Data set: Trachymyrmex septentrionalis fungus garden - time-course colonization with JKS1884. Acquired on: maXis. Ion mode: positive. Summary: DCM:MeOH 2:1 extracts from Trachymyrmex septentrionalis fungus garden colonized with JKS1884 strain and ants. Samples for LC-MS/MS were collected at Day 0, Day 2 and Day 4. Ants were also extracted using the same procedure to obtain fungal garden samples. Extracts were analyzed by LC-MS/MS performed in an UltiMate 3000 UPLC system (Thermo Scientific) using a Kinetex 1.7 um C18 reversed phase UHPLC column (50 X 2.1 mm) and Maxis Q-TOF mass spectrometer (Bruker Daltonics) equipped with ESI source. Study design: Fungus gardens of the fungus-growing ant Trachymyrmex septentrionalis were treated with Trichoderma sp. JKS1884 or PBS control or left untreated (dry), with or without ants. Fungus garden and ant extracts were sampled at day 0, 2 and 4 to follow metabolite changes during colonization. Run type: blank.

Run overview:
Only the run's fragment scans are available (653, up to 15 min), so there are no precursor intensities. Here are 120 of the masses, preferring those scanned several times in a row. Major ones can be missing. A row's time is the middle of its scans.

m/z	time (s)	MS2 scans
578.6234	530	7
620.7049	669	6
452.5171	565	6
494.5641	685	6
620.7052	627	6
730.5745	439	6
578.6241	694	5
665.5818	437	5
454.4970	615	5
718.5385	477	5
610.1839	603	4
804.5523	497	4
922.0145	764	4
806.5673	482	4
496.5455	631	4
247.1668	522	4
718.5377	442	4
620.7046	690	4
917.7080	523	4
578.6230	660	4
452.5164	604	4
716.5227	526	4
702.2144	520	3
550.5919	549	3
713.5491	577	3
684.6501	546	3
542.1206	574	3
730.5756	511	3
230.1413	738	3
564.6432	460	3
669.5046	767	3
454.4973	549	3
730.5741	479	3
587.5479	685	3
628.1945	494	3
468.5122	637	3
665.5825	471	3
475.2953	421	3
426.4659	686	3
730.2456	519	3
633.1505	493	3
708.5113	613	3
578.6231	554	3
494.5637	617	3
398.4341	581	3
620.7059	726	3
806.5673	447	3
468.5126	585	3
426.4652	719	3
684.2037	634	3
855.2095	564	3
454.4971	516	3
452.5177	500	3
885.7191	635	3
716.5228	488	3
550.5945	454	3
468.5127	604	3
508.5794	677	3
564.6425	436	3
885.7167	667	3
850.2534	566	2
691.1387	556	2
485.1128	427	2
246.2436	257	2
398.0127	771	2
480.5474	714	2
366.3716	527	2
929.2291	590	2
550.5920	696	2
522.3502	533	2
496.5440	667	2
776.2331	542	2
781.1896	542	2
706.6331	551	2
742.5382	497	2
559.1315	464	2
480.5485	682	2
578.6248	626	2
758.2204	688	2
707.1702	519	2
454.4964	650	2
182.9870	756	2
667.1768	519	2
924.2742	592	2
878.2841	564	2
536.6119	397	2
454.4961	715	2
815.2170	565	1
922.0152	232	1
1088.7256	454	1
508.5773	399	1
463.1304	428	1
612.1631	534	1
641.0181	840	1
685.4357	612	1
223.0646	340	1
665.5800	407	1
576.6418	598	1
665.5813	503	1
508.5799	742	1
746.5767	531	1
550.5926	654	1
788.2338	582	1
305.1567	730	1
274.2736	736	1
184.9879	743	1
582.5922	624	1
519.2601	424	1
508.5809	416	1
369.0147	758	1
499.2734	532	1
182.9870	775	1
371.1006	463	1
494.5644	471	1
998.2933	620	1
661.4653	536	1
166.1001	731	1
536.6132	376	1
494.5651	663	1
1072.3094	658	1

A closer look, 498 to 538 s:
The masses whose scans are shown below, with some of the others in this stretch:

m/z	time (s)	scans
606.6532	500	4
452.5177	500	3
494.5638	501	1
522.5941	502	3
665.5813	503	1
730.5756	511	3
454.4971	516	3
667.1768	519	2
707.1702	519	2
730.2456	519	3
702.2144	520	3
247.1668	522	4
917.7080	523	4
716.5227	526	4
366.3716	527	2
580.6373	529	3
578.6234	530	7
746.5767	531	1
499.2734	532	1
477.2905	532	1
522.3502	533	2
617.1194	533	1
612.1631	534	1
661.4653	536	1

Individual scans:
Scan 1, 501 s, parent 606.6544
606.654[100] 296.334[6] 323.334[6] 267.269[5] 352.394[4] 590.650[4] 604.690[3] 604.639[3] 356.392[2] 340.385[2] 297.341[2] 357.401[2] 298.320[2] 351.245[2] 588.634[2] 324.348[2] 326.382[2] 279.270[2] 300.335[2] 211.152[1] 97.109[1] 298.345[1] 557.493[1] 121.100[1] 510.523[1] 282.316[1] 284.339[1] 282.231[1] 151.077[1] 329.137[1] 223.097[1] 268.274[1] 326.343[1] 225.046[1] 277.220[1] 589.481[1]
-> Candidate ion formulas, none certain: C41H84NO+, score 0.42. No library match.

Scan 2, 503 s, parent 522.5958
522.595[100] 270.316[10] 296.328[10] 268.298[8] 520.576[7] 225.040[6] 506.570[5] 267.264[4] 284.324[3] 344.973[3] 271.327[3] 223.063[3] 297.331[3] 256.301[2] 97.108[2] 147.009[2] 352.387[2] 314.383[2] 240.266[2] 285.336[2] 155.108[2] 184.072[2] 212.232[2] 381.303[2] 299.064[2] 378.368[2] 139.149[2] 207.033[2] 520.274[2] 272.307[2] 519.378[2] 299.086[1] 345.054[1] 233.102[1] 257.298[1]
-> Fragments with one fitting formula: 155.108 C9H15O2+, 139.149 C10H19+. No formula scored well. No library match.

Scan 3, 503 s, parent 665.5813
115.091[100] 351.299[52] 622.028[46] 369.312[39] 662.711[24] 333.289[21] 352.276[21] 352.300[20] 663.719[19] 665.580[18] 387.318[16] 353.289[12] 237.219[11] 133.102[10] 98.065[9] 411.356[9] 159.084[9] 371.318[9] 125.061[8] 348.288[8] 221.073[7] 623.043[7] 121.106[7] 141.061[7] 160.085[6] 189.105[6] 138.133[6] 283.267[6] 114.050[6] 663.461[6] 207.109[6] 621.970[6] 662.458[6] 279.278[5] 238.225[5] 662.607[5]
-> C40H77N2O5+; most likely C40H76N2O5 as [M+H]+. No structure assigned.

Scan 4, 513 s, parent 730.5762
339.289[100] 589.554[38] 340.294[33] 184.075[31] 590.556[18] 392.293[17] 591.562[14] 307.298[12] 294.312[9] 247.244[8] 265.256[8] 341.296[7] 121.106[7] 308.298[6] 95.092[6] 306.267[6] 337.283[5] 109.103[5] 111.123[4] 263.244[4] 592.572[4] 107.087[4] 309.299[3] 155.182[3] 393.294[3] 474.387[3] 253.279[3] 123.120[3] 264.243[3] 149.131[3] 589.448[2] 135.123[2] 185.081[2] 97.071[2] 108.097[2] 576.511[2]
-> Composition C41H81NO7P+; not identified further.

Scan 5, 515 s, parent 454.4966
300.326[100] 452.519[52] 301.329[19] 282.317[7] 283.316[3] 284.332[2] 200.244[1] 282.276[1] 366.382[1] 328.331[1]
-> Tentative composition C30H64NO+.
Peaks:
  300.326: C19H42NO+
  282.317: C19H40N+

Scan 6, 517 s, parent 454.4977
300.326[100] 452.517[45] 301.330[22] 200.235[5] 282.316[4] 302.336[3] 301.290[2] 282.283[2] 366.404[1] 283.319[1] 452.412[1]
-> Tentative composition C30H64NO+.
Peaks:
  300.326: C19H42NO+
  282.316: C19H40N+

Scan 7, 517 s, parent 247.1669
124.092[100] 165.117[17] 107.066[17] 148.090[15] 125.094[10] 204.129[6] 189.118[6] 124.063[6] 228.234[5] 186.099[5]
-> Composition C12H19N6+; not identified further. This scan alone may not settle the call. Some main peaks are unassigned, so the spectrum may be mixed.

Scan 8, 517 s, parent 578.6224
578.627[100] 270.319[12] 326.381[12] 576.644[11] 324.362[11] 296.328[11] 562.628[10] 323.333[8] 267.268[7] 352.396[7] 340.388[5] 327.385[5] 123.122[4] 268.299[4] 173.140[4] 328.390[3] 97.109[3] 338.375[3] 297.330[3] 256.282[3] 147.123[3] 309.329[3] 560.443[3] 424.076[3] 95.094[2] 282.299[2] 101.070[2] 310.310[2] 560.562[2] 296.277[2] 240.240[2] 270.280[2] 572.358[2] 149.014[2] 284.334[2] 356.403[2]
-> Tentative composition C39H80NO+.

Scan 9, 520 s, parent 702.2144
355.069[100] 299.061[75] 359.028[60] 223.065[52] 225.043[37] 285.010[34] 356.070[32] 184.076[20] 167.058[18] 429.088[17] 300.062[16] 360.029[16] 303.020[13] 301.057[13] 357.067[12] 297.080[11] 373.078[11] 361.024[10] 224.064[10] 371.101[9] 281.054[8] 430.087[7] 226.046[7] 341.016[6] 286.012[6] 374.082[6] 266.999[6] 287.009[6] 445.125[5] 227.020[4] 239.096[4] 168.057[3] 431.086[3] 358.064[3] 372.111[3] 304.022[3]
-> Reads as siloxane background ion.

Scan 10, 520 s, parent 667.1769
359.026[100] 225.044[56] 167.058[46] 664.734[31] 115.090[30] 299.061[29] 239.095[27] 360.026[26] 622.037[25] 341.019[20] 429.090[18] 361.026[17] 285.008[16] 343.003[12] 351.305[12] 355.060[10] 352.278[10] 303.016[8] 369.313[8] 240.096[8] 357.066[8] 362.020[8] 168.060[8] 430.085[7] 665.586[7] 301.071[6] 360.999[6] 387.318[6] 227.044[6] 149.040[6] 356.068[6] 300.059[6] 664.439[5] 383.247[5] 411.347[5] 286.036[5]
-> Reads as siloxane background ion.

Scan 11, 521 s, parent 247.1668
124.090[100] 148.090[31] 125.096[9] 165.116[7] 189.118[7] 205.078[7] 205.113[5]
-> Tentative composition C12H19N6+. This scan alone may not settle the call. Some main peaks are unassigned, so the spectrum may be mixed.

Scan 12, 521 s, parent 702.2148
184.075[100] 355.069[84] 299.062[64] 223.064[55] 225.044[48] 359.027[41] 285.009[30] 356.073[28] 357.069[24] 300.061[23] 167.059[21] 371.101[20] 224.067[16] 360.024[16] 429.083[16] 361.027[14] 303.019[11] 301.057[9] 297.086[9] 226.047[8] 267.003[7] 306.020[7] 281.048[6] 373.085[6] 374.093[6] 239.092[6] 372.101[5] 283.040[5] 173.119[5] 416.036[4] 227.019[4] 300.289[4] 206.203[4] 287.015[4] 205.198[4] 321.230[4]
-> Reads as siloxane background ion.

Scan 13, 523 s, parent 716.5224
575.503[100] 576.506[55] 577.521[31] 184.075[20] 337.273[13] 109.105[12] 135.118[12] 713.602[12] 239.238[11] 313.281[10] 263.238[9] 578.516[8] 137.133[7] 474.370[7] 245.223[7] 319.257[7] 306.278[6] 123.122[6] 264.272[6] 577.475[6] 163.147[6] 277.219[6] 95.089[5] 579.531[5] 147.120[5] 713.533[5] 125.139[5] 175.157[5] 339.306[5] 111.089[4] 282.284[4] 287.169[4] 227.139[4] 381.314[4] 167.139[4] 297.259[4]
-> Composition C39H75NO8P+; not identified further. Likely class: Glycerophospholipids. This scan alone may not settle the call.
Peaks:
  578.516: C36H68NO4+
  577.521: C37H69O4+
  577.475: C36H66O3P+
  575.503: C37H67O4+
  381.314: C20H46O4P+
  339.306: C25H39+
  297.259: C22H33+
  277.219: C18H29O2+
  263.238: C18H31O+
  239.238: C16H31O+
  184.075: C5H15NO4P+
  137.133: C10H17+
  135.118: C10H15+

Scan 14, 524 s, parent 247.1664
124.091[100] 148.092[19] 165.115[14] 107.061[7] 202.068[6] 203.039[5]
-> Composition C12H19N6+; not identified further. This scan alone may not settle the call. Some main peaks are unassigned, so the spectrum may be mixed.

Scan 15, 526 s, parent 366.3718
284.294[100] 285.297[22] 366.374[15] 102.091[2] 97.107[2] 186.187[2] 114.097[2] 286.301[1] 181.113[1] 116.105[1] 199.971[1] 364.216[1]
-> Composition C24H48NO+; not identified further. This scan alone may not settle the call.

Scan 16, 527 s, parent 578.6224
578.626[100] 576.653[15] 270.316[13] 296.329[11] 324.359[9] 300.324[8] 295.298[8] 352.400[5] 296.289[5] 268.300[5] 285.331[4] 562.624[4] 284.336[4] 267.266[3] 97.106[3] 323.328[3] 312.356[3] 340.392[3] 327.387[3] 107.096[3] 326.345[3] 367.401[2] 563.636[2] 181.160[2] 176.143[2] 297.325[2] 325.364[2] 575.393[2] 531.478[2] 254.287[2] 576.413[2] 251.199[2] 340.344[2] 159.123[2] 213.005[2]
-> Tentative composition C39H80NO+.

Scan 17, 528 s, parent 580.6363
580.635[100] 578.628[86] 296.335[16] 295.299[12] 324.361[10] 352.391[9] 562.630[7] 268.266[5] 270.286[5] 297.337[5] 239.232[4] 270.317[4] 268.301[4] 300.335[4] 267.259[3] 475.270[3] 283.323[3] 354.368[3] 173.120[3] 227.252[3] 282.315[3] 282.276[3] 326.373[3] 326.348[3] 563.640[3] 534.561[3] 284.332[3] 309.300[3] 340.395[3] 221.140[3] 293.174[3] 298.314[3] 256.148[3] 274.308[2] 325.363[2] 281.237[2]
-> Candidate ion formulas, none certain: C39H82NO+, score 0.50. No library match.

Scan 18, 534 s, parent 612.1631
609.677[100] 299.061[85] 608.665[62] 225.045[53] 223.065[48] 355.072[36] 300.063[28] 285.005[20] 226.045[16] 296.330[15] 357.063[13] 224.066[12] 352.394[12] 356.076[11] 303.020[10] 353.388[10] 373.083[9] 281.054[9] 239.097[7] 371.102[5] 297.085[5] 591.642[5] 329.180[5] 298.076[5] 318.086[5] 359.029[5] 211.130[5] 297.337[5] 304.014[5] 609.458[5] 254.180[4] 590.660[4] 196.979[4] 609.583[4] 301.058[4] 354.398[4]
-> Reads as siloxane background ion. This scan alone may not settle the call.

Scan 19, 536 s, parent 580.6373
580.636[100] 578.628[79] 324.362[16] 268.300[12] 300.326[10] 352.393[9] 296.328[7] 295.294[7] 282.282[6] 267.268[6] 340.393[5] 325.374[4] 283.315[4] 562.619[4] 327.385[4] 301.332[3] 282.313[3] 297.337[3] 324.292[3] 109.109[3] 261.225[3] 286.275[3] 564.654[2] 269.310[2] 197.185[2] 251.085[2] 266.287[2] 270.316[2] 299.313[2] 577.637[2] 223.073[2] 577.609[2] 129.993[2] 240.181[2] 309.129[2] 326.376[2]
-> Candidate ion formulas, none certain: C39H82NO+, score 0.54. Under C39H82NO+: assigned ions: 324.362 C22H46N+, 300.326 C19H42NO+, 268.300 C18H38N+, 267.268 C18H35O+. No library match.

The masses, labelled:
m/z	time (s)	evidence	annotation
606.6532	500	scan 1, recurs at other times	unlabelled (perhaps background, or a peak's tail)
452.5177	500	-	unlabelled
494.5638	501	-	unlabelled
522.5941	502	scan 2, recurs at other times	unlabelled (perhaps background, or a peak's tail)
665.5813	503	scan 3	probably C40H76N2O5 [M+H]+
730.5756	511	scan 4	probably C41H81NO7P+
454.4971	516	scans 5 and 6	tentatively C30H64NO+
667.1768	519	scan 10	probably a siloxane background ion
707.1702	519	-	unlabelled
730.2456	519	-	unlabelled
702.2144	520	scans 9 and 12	probably a siloxane background ion
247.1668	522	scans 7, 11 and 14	probably C12H19N6+ (the spectrum may be mixed)
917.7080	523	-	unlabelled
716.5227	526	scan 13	probably C39H75NO8P+
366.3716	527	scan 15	probably C24H48NO+
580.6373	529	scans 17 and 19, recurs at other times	unlabelled (perhaps background, or a peak's tail)
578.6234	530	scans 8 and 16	tentatively C39H80NO+
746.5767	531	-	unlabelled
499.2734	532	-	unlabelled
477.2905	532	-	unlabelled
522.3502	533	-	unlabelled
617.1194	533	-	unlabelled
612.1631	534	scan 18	probably a siloxane background ion
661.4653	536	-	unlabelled